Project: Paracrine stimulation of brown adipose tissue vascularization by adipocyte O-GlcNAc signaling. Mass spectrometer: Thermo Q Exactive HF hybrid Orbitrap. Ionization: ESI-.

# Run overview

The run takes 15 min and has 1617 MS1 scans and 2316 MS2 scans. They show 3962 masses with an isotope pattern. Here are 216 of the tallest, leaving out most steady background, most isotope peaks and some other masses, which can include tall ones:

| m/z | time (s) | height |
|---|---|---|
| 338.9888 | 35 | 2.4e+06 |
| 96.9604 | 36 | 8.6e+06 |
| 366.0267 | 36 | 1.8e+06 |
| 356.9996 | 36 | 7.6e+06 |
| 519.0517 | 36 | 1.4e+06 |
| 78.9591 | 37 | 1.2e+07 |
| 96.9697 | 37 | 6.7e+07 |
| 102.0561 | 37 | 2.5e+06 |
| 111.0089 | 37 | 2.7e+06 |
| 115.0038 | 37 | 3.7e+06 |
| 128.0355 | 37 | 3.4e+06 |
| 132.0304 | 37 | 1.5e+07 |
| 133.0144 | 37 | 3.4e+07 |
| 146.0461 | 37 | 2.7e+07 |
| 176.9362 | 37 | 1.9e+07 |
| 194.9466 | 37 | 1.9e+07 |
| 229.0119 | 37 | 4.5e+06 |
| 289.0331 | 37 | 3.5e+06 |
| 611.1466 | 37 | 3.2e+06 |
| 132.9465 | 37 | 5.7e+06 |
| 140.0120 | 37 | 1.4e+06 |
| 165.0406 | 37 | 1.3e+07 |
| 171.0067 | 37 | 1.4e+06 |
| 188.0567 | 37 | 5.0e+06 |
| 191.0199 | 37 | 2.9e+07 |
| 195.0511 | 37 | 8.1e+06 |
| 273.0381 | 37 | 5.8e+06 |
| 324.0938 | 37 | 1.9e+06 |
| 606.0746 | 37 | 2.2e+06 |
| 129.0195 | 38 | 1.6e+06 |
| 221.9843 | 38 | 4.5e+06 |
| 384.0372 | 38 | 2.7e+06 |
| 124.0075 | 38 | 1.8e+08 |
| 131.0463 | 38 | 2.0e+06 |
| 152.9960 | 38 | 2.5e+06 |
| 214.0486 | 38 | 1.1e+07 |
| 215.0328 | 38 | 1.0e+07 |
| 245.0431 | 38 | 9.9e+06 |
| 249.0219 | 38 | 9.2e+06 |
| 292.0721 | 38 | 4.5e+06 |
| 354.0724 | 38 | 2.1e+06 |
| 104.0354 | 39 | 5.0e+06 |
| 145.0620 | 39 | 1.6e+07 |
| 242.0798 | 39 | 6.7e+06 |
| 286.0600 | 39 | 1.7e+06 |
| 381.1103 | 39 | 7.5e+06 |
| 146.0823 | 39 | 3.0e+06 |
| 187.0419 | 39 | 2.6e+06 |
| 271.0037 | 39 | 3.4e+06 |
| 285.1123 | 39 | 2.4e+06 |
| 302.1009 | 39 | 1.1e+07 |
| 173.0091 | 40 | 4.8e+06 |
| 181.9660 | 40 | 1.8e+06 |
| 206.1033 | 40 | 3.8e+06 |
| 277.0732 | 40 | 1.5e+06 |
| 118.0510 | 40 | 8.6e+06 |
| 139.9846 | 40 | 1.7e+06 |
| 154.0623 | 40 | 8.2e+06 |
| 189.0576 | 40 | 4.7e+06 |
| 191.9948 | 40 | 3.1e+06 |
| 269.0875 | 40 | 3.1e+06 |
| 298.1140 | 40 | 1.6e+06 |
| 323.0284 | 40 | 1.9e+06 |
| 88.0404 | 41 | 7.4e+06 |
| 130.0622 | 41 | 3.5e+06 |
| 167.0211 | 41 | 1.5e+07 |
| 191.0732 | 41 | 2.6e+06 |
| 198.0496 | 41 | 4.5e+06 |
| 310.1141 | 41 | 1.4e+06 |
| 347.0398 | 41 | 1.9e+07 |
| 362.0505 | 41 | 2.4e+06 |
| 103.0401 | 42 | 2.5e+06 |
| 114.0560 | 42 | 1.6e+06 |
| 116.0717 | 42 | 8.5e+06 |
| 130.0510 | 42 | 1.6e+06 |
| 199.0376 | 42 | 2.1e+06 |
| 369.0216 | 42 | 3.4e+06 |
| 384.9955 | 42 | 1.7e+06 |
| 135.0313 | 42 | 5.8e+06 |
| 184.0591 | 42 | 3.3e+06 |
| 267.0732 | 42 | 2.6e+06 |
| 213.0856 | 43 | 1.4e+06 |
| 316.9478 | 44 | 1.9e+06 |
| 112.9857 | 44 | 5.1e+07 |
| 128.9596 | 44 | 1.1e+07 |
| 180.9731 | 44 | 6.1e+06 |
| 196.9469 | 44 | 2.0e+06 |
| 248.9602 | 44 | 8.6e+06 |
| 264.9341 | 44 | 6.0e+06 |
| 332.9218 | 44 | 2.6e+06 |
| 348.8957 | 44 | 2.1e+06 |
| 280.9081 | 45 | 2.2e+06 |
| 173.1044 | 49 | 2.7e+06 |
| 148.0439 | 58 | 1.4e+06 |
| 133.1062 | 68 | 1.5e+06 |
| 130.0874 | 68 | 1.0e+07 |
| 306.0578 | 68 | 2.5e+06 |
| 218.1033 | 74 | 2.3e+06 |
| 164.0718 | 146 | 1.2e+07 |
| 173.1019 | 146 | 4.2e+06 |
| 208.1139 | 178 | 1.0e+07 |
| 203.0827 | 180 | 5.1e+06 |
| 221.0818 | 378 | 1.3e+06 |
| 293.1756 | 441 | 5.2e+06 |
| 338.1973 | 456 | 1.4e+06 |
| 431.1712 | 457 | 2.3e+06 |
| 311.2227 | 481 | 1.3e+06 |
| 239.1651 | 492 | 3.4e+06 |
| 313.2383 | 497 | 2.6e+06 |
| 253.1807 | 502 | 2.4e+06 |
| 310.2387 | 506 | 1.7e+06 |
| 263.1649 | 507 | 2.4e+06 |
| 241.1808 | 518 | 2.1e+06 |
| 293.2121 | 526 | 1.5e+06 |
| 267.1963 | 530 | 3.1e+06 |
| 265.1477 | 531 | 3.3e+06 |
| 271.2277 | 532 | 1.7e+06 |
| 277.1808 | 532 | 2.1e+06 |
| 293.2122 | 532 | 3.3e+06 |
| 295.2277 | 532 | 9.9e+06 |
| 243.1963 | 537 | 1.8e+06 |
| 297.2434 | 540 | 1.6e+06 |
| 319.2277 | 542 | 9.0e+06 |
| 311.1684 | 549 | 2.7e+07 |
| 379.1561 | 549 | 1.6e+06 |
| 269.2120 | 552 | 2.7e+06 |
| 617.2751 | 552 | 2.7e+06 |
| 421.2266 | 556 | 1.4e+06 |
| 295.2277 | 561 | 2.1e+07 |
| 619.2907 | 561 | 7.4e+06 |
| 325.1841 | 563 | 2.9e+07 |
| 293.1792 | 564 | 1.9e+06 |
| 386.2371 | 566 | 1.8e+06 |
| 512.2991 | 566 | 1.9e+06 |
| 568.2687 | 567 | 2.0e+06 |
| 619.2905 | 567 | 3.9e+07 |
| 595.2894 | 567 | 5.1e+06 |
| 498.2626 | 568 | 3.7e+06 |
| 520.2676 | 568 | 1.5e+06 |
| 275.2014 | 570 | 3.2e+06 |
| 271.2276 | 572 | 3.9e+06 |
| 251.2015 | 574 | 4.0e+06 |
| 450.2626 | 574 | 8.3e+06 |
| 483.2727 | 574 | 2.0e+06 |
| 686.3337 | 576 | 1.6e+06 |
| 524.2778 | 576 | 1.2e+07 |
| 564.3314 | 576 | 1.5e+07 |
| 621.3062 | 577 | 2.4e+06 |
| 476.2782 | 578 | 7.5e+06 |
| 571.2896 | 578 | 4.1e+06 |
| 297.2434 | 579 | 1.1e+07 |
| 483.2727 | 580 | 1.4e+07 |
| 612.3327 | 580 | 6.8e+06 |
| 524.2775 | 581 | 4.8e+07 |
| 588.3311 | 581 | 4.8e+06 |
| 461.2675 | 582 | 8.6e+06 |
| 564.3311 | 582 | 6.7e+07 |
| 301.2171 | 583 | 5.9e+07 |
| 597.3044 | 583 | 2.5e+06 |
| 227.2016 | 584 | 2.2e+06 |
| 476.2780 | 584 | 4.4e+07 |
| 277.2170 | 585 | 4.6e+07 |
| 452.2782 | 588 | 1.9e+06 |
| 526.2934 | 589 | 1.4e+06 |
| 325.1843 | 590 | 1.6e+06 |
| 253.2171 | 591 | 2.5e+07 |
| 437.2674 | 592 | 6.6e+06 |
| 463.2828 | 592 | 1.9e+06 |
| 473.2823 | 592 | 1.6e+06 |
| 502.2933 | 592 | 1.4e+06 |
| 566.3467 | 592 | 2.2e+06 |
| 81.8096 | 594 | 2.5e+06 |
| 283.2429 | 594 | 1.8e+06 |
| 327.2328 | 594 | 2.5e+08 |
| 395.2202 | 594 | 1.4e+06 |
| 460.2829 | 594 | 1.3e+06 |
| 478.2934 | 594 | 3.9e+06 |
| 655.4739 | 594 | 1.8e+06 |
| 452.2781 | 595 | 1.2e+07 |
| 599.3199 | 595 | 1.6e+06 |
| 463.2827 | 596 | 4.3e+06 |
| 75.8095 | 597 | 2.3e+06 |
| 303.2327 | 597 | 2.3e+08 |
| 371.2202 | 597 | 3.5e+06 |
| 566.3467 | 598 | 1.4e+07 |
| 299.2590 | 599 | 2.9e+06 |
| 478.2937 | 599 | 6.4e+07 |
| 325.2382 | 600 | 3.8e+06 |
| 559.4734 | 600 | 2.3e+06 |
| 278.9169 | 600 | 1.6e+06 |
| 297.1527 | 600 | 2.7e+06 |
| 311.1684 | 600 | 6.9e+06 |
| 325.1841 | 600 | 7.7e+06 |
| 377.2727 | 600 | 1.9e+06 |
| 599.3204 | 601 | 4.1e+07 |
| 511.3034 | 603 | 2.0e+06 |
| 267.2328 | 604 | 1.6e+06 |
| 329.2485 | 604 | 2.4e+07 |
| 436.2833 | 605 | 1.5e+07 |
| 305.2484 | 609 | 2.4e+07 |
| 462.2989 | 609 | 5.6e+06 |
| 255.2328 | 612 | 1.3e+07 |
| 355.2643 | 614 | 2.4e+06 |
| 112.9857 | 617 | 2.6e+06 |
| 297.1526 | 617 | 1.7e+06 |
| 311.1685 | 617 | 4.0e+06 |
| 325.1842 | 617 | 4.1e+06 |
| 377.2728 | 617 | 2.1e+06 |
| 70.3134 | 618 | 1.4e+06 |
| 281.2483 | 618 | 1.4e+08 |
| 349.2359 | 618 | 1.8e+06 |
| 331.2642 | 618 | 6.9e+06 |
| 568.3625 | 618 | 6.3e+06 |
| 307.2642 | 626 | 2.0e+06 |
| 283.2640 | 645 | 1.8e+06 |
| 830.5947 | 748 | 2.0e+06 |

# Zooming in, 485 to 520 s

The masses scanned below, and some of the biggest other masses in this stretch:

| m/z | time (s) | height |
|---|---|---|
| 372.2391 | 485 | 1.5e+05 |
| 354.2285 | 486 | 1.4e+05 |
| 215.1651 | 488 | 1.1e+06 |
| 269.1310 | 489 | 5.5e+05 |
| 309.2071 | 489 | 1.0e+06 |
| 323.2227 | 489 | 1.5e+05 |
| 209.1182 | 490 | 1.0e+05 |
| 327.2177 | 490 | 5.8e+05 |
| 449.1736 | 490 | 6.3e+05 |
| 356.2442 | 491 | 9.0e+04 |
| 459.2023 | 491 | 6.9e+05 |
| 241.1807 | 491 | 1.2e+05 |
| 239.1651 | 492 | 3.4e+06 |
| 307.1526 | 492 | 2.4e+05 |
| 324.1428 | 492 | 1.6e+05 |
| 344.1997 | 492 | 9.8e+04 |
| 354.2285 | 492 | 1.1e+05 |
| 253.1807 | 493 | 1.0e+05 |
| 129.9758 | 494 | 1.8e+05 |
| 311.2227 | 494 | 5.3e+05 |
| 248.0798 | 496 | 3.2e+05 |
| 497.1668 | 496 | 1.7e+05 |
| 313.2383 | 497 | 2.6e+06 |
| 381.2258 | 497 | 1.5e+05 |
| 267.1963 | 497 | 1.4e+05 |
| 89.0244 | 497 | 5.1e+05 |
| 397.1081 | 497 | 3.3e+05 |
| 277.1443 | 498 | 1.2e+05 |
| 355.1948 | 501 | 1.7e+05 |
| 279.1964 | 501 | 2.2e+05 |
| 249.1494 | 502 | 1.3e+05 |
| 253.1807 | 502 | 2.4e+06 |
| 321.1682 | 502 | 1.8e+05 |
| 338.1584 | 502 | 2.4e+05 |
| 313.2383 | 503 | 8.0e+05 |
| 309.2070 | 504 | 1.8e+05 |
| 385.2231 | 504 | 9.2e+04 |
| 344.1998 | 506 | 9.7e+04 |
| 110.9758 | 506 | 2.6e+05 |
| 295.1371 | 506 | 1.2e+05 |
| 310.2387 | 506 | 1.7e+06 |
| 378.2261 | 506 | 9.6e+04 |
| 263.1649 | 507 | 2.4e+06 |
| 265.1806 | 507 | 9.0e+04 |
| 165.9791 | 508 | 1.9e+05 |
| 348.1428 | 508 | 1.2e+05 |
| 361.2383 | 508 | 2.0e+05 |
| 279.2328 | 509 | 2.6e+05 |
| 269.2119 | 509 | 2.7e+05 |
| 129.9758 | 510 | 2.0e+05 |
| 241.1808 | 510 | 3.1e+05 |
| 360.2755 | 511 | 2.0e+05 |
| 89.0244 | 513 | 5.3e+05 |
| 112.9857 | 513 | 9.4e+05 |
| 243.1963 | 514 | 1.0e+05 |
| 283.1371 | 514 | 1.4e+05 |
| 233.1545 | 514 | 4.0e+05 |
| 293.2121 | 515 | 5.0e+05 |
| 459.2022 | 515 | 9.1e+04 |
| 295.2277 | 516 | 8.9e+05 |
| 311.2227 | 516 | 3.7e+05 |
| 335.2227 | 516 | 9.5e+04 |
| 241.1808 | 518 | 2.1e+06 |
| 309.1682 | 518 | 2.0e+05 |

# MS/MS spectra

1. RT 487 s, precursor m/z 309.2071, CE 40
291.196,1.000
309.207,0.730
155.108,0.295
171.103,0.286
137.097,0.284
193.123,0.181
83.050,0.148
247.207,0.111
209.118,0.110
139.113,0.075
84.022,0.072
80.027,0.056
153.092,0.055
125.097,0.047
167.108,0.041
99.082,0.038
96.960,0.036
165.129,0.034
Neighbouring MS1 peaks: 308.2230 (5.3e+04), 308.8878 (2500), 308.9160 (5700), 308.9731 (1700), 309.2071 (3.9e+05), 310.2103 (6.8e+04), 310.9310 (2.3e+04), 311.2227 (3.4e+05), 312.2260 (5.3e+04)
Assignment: Composition C18H29O4-; not identified further. Confidence 1.00.
Fragment ions:
- 309.207: C18H29O4- (precursor)
- 291.196: C18H27O3- (loss of H2O)
- 247.207: C17H27O- (loss of CH2O3)
- 209.118: C12H17O3-
- 193.123: C12H17O2-
- 171.103: C9H15O3-
- 167.108: C10H15O2-
- 155.108: C9H15O2-
- 153.092: C9H13O2-
- 139.113: C9H15O-
- 137.097: C9H13O-
- 125.097: C8H13O-
- 83.050: C5H7O-

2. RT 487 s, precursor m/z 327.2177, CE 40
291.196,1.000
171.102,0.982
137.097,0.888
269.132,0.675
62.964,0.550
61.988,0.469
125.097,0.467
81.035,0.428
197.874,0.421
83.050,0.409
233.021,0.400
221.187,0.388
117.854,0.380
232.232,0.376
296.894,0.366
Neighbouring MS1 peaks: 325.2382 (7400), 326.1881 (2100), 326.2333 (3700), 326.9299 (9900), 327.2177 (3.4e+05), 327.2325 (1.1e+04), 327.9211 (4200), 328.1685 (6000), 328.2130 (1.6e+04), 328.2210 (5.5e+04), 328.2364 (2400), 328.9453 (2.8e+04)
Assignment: Tentative composition C18H31O5-. Confidence 0.86.
Fragment ions:
- 291.196: C18H27O3- (loss of 2 H2O)
- 171.102: C9H15O3-
- 137.097: C9H13O-
- 125.097: C8H13O-
- 83.050: C5H7O-
- 81.035: C5H5O-

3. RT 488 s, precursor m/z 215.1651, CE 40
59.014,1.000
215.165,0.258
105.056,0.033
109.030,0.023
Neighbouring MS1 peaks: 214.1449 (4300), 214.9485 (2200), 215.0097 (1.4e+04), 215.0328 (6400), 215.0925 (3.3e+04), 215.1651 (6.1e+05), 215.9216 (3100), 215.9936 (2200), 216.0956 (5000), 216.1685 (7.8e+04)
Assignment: Likely 3-hydroxylauric acid, CCCCCCCCCC(O)CC(=O)O or a close isomer (C12H24O3, [M-H]-). Confidence 0.76.
Fragment ions:
- 215.165: C12H23O3- (precursor)
- 59.014: C2H3O2-

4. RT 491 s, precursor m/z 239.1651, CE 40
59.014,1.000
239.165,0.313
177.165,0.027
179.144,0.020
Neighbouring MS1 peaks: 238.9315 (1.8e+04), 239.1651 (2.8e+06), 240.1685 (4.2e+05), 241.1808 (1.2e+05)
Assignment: A weak lead: FA 14:2;O, C14H24O3, [M-H]-. Confidence 0.64.
Fragment ions:
- 239.165: C14H23O3- (precursor)
- 59.014: C2H3O2-

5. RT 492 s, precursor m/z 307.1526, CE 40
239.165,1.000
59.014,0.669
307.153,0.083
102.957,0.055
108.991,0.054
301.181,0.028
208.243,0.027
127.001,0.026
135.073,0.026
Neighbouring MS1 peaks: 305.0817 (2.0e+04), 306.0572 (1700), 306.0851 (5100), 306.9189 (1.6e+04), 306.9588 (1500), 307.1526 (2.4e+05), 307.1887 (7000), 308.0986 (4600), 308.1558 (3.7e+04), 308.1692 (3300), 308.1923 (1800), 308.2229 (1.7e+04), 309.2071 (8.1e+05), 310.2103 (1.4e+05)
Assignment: Elutes with scan 4, and the two masses fit one molecule, C14H24O3, as [M-H]- there and [M-H+HCOONa]- here. A weak lead: FA 14:2;O, C14H24O3, [M-H+HCOONa]-. This ion alone may not settle the call. Confidence 0.58.
Fragment ions:
- 307.153: C15H24NaO5- (precursor)
- 239.165: C14H23O3- (loss of CHNaO2)
- 108.991: C3H2NaO3-
- 59.014: C2H3O2-

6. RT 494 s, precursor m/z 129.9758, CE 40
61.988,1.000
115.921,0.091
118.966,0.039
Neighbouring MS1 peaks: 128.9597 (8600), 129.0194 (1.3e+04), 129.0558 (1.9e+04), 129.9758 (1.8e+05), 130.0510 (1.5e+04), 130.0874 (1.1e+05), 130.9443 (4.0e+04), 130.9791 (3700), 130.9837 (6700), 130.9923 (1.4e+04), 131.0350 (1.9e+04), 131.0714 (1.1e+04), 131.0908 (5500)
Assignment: Likely inorganic or metal-containing ion. This scan alone may not settle the call. Confidence 0.76.

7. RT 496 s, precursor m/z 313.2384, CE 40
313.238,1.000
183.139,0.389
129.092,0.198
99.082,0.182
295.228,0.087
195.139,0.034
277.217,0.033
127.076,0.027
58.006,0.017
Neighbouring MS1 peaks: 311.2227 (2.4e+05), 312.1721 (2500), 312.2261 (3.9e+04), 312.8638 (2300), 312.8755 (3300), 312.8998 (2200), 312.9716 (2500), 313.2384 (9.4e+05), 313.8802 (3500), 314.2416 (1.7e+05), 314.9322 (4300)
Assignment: C18H34O4, seen as [M-H]-: FA 18:1;O2. The places of the oxygens and of any double bond are not determined. Class: fatty acid.
Fragment ions:
- 313.238: C18H33O4- (precursor)
- 295.228: C18H31O3- (loss of H2O)
- 277.217: C18H29O2- (loss of 2 H2O)
- 195.139: C12H19O2-
- 183.139: C11H19O2-
- 129.092: C7H13O2-
- 127.076: C7H11O2-
- 99.082: C6H11O-

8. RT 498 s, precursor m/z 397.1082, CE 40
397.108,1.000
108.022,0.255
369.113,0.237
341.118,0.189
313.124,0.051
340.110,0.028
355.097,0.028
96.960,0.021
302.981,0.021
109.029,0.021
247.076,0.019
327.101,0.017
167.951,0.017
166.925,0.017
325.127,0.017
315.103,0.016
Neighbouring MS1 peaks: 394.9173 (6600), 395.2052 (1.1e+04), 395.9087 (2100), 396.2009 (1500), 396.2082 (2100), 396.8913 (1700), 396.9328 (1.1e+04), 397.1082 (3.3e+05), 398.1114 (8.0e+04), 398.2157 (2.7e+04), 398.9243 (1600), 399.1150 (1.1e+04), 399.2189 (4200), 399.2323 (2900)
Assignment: Ion C25H17O5-, likely [M-H]- of C25H18O5; structure open. Confidence 0.78.
Possible structures for C25H18O5 [M-H]- (probability):
- 25% bis[4-(4-hydroxyphenoxy)phenyl]methanone, O=C(c1ccc(Oc2ccc(O)cc2)cc1)c1ccc(Oc2ccc(O)cc2)cc1
- 75% something else
Fragment ions:
- 397.108: C25H17O5- (precursor)
- 369.113: C24H17O4- (loss of CO)
- 355.097: C23H15O4- (loss of C2H2O)
- 341.118: C23H17O3- (loss of C2O2)
- 340.110: C23H16O3-•
- 327.101: C22H15O3- (loss of C3H2O2)
- 315.103: C21H15O3- (loss of C4H2O2)
- 313.124: C22H17O2- (loss of C3O3)
- 247.076: C17H11O2-
- 109.029: C6H5O2-
- 108.022: C6H4O2-•

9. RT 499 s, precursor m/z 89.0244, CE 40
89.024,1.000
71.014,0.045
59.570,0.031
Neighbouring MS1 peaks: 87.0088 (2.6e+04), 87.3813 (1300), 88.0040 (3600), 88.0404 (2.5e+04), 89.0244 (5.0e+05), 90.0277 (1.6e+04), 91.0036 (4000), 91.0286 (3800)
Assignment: Ion C3H5O3-, likely [M-H]- of C3H6O3; structure open. This scan alone may not settle the call. Confidence 0.92.
Possible structures for C3H6O3 [M-H]- (probability):
- 40% Dihydroxyacetone, O=C(CO)CO
- 7% 1,1-dihydroxypropan-2-one, CC(=O)C(O)O
- 6% Lactic acid, CC(O)C(=O)O
- 47% something else
Fragment ions:
- 89.024: C3H5O3- (precursor)
- 71.014: C3H3O2- (loss of H2O)

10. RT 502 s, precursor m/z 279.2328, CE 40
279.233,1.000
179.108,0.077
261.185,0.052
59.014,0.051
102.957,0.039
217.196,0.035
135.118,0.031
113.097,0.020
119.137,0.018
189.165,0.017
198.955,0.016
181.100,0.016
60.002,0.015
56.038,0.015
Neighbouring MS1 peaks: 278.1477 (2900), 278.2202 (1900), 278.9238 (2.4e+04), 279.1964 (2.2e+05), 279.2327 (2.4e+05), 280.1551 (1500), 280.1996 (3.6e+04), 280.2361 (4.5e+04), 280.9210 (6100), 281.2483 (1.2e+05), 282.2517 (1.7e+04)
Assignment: Ion C18H31O2-, likely [M-H]- of C18H32O2; structure open. Confidence 0.93. Class: Fatty Acyls.
Fragment ions:
- 279.233: C18H31O2- (precursor)
- 217.196: C16H25- (loss of C2H6O2)
- 189.165: C14H21- (loss of C4H10O2)
- 179.108: C11H15O2-
- 135.118: C10H15-
- 113.097: C7H13O-
- 59.014: C2H3O2-

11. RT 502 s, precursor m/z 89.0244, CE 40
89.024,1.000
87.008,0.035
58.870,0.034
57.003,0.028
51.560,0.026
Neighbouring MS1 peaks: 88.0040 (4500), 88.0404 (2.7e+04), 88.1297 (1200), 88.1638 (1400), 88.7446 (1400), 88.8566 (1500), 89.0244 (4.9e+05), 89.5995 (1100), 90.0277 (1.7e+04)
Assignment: Composition C3H5O3-; not identified further. This scan alone may not settle the call.

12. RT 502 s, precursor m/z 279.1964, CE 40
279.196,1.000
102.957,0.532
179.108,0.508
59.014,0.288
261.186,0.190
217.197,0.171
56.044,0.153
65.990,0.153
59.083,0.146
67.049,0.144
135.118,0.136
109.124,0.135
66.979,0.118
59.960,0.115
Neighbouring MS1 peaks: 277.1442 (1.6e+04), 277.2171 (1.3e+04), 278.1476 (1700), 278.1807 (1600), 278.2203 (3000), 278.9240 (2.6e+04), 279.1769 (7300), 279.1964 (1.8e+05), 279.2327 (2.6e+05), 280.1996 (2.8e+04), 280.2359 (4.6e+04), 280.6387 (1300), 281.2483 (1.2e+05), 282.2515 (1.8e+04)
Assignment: Composition C17H27O3-; not identified further. The spectrum may be mixed.

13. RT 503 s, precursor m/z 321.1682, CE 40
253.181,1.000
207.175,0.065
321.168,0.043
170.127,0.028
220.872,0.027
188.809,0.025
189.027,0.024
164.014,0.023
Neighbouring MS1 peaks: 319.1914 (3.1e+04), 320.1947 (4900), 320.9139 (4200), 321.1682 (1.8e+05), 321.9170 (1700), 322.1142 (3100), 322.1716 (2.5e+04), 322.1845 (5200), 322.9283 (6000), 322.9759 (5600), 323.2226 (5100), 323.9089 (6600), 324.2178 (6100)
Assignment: Composition C16H26NaO5-; not identified further. This ion alone may not settle the call. Confidence 0.95.
Fragment ions:
- 321.168: C16H26NaO5- (precursor)
- 253.181: C15H25O3- (loss of CHNaO2)
- 207.175: C14H23O-

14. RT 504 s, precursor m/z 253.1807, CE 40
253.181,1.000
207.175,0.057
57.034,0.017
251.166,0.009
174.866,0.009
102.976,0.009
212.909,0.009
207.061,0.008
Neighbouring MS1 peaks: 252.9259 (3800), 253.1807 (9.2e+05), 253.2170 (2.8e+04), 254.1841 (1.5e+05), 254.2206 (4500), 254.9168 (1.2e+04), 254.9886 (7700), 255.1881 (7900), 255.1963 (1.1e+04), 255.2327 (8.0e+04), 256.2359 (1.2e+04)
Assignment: Composition C15H25O3-; not identified further. Confidence 0.99.
Fragment ions:
- 253.181: C15H25O3- (precursor)
- 207.175: C14H23O- (loss of CH2O2)
- 57.034: C3H5O-

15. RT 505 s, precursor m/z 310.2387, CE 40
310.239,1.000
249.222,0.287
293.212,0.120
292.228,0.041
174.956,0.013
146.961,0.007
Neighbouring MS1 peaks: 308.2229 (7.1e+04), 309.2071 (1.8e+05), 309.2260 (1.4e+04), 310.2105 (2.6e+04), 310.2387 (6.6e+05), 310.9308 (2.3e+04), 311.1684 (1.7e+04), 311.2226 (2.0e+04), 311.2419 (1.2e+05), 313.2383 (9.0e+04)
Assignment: A weak lead: FA 18:2;O2 amide, C18H33NO3, [M-H]-. Confidence 0.66.
Fragment ions:
- 310.239: C18H32NO3- (precursor)
- 293.212: C18H29O3- (loss of NH3)
- 292.228: C18H30NO2- (loss of H2O)
- 249.222: C17H29O- (loss of CH3NO2)

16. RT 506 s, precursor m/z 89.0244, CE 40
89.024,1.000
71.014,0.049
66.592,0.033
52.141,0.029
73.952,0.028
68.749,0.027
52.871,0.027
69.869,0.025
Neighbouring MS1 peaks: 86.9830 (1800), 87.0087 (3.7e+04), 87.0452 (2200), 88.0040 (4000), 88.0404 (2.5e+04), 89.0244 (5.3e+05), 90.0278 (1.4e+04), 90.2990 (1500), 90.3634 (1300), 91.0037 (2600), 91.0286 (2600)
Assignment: Tentative composition C3H5O3-.

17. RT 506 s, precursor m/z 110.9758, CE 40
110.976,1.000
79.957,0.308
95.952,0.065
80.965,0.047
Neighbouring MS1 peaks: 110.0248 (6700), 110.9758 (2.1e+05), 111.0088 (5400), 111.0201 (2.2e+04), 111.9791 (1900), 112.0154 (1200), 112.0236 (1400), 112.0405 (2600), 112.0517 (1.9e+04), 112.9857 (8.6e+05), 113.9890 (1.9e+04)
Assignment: [M-H]- of CH4O4S; a weak lead is Methyl bisulfate, COS(=O)(=O)O or something close to it. Confidence 0.52.
Possible structures for CH4O4S [M-H]- (probability):
- 48% Methyl bisulfate, COS(=O)(=O)O
- 52% something else
Fragment ions:
- 110.976: CH3O4S- (precursor)
- 80.965: HO3S- (loss of CH2O)

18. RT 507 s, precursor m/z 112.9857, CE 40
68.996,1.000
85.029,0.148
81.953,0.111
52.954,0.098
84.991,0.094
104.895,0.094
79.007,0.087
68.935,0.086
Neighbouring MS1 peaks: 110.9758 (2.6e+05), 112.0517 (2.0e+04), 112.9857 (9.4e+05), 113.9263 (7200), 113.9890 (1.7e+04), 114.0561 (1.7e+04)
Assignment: Composition C2F3O2-; not identified further. Confidence 0.96. Class: Carboxylic acids and derivatives. This scan alone may not settle the call.
Fragment ions:
- 84.991: CF3O- (loss of CO)
- 68.996: CF3- (loss of CO2)

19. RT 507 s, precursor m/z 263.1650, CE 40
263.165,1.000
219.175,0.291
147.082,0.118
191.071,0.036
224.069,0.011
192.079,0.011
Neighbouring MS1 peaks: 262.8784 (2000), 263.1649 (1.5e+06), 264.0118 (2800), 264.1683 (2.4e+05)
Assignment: Ion C16H23O3-, likely [M-H]- of C16H24O3; structure open. Confidence 0.99. Class: Benzene and substituted derivatives.
Possible structures for C16H24O3 [M-H]- (probability):
- 13% Cc1cc(C(C)(C)CC(C)(C)C)cc(C(=O)O)c1O
- 87% something else
Fragment ions:
- 263.165: C16H23O3- (precursor)
- 219.175: C15H23O- (loss of CO2)
- 191.071: C11H11O3- (loss of C5H12)
- 147.082: C10H11O-

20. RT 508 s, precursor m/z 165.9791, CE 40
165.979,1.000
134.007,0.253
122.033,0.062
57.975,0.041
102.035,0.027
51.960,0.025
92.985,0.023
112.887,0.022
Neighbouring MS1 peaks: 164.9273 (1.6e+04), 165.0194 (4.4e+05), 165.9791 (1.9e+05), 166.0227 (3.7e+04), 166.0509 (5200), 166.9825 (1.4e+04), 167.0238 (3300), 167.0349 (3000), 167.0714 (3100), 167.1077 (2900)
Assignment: [M-H]- of C7H5NS2: 2-Mercaptobenzothiazole, Sc1nc2ccccc2s1. Confidence 0.93. Class: Benzothiazoles.
Possible structures for C7H5NS2 [M-H]- (probability):
- 93% 2-Mercaptobenzothiazole, Sc1nc2ccccc2s1
- 7% something else
Fragment ions:
- 165.979: C7H4NS2- (precursor)
- 134.007: C7H4NS- (loss of S)
- 102.035: C7H4N- (loss of S2)
- 57.975: CNS-

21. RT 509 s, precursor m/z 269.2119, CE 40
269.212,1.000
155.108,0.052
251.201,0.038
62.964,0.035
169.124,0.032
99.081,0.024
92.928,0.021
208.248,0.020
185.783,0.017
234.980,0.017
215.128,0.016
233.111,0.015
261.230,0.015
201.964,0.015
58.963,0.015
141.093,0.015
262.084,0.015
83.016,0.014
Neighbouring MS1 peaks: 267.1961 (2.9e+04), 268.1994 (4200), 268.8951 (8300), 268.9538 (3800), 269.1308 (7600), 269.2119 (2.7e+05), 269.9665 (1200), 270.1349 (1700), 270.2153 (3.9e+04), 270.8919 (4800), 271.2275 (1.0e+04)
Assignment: Tentative composition C16H29O3-.

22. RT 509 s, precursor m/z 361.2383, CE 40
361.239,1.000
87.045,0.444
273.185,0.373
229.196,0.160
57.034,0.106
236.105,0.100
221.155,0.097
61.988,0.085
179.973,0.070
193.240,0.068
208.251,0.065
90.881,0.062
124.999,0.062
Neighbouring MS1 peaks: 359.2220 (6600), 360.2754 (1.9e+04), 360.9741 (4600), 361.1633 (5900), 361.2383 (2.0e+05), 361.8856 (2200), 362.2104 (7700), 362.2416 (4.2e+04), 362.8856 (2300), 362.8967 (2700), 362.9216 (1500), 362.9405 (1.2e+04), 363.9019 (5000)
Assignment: Composition C22H33O4-; not identified further. Confidence 0.99.
Fragment ions:
- 361.239: C22H33O4- (precursor)
- 273.185: C18H25O2- (loss of C4H8O2)
- 236.105: C13H16O4-•
- 229.196: C17H25-
- 221.155: C14H21O2-
- 87.045: C4H7O2-
- 57.034: C3H5O-

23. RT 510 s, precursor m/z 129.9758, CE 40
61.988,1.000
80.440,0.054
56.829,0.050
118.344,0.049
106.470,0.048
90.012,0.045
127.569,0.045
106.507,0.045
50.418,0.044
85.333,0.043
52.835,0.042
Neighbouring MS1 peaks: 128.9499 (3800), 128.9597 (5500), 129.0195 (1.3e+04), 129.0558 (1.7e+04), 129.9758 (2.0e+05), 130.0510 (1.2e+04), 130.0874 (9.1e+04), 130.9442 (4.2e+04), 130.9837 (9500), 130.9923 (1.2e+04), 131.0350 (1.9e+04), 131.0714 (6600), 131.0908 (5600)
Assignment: Likely inorganic or metal-containing ion. This scan alone may not settle the call. Confidence 0.78.

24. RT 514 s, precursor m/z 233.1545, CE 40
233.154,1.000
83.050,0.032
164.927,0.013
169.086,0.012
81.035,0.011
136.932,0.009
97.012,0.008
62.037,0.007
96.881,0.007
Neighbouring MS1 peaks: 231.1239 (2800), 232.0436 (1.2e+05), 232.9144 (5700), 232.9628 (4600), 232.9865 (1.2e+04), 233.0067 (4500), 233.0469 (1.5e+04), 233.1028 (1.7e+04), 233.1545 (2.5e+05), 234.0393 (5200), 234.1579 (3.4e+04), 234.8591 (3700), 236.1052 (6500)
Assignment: Tentative composition C15H21O2-. Confidence 0.87.
Fragment ions:
- 233.154: C15H21O2- (precursor)
- 83.050: C5H7O-
- 81.035: C5H5O-

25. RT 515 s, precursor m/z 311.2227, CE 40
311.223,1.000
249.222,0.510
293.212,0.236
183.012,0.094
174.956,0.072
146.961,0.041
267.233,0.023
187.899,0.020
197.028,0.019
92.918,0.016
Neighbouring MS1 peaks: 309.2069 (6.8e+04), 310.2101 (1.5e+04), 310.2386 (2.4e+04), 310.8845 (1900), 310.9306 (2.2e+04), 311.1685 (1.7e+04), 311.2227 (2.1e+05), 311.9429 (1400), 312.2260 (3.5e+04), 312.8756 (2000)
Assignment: Probably FA 18:2;O2, C18H32O4, as [M-H]-. Confidence 0.77.
Fragment ions:
- 311.223: C18H31O4- (precursor)
- 293.212: C18H29O3- (loss of H2O)
- 267.233: C17H31O2- (loss of CO2)
- 249.222: C17H29O- (loss of CH2O3)

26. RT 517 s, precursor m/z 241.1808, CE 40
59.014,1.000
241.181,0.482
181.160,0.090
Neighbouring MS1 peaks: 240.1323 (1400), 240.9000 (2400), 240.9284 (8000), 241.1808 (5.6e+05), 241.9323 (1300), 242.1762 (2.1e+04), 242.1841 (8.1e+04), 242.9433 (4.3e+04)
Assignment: Ion C14H25O3-, likely [M-H]- of C14H26O3; structure open. Confidence 0.82.
Fragment ions:
- 241.181: C14H25O3- (precursor)
- 181.160: C12H21O- (loss of C2H4O2)
- 59.014: C2H3O2-

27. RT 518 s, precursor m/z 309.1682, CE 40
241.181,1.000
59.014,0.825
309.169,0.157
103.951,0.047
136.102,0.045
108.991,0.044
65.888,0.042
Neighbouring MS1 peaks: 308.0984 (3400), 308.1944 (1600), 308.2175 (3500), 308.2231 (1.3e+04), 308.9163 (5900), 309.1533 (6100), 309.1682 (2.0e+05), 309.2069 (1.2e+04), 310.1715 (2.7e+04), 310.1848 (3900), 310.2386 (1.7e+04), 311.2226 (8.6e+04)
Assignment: Elutes with scan 26, and the two masses fit one molecule, C14H26O3, as [M-H]- there and [M-H+HCOONa]- here. That would make the ion C15H26NaO5-.
Fragment ions:
- 309.169: C15H26NaO5- (precursor)
- 241.181: C14H25O3- (loss of CHNaO2)
- 108.991: C3H2NaO3-
- 59.014: C2H3O2-

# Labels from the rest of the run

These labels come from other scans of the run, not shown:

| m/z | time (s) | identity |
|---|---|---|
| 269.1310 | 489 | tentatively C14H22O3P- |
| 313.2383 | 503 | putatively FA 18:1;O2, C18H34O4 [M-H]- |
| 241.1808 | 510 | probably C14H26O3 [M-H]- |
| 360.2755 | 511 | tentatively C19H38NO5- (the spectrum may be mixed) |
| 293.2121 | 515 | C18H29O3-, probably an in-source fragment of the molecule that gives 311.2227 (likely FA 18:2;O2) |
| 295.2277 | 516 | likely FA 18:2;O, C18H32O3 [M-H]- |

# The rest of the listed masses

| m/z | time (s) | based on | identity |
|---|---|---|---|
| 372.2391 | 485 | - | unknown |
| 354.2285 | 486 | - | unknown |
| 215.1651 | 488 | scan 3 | likely 3-hydroxylauric acid or an isomer, C12H24O3 [M-H]- |
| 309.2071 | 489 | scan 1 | C18H29O4- |
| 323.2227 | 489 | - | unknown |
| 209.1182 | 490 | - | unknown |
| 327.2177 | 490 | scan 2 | tentatively C18H31O5- |
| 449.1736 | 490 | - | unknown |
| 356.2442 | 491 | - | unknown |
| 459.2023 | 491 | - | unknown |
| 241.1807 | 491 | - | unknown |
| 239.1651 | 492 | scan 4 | tentatively FA 14:2;O, C14H24O3 [M-H]- |
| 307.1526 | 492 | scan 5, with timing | probably [M-H+HCOONa]- of the molecule that gives 239.1651 (tentatively FA 14:2;O) |
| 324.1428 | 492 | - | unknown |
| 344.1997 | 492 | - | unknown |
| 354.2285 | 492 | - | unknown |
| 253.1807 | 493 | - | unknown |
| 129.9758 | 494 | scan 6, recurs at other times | probably an inorganic or metal-containing ion (perhaps background, or a peak's tail) |
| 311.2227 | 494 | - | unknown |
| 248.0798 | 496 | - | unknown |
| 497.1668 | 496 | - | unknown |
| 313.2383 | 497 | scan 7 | putatively FA 18:1;O2, C18H34O4 [M-H]- |
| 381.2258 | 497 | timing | probably [M-H+HCOONa]- of the molecule that gives 313.2383 (putatively FA 18:1;O2) |
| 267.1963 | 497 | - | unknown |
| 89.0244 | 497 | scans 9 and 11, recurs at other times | probably C3H6O3 [M-H]- (perhaps background, or a peak's tail) |
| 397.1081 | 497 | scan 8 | probably C25H18O5 [M-H]- |
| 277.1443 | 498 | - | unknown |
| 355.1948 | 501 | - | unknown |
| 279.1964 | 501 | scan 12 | probably C17H27O3- (the spectrum may be mixed) |
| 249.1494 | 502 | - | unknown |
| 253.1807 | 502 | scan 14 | C15H25O3- |
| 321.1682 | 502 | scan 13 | probably C16H26NaO5- |
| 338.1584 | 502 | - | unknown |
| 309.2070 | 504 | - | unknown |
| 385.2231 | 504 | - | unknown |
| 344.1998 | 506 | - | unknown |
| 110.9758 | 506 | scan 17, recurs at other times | tentatively Methyl bisulfate or an isomer, CH4O4S [M-H]- (perhaps background, or a peak's tail) |
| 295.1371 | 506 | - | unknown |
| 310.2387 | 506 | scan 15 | tentatively FA 18:2;O2 amide, C18H33NO3 [M-H]- |
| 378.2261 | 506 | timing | probably [M-H+HCOONa]- of the molecule that gives 310.2387 (tentatively FA 18:2;O2 amide) |
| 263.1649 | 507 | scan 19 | probably C16H24O3 [M-H]- |
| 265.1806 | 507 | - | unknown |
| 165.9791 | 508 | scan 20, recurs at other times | 2-Mercaptobenzothiazole, C7H5NS2 [M-H]-, usually a lab contaminant (perhaps background, or a peak's tail) |
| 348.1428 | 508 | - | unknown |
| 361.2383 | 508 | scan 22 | C22H33O4- |
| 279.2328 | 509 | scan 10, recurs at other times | probably C18H32O2 [M-H]- (perhaps background, or a peak's tail) |
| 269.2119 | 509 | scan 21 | tentatively C16H29O3- |
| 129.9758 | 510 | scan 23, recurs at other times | probably an inorganic or metal-containing ion (perhaps background, or a peak's tail) |
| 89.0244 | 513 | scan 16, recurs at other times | tentatively C3H5O3- (perhaps background, or a peak's tail) |
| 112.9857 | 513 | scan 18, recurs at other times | probably C2F3O2- (perhaps background, or a peak's tail) |
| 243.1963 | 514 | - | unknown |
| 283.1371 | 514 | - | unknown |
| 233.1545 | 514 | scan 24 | tentatively C15H21O2- |
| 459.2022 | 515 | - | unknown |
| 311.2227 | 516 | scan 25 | likely FA 18:2;O2, C18H32O4 [M-H]- |
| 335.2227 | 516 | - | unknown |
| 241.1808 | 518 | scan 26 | probably C14H26O3 [M-H]- |
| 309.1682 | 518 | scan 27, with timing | probably [M-H+HCOONa]- of the molecule that gives 241.1808 (C14H26O3) |

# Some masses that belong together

- At 492 s, 2 masses probably come from one molecule, tentatively FA 14:2;O (C14H24O3): 239.1651 [M-H]- and 307.1526 [M-H+HCOONa]-.
- At 497 s, 2 masses probably come from one molecule, putatively FA 18:1;O2 (C18H34O4): 313.2383 [M-H]- and 381.2258 [M-H+HCOONa]-.
- At 506 s, 2 masses probably come from one molecule, tentatively FA 18:2;O2 amide (C18H33NO3): 310.2387 [M-H]- and 378.2261 [M-H+HCOONa]-.
- At 516 s, 2 masses probably come from one molecule, likely FA 18:2;O2 (C18H32O4): 311.2227 [M-H]- and 293.2121 fragment.
- At 518 s, 2 masses probably come from one molecule, C14H26O3: 241.1808 [M-H]- and 309.1682 [M-H+HCOONa]-.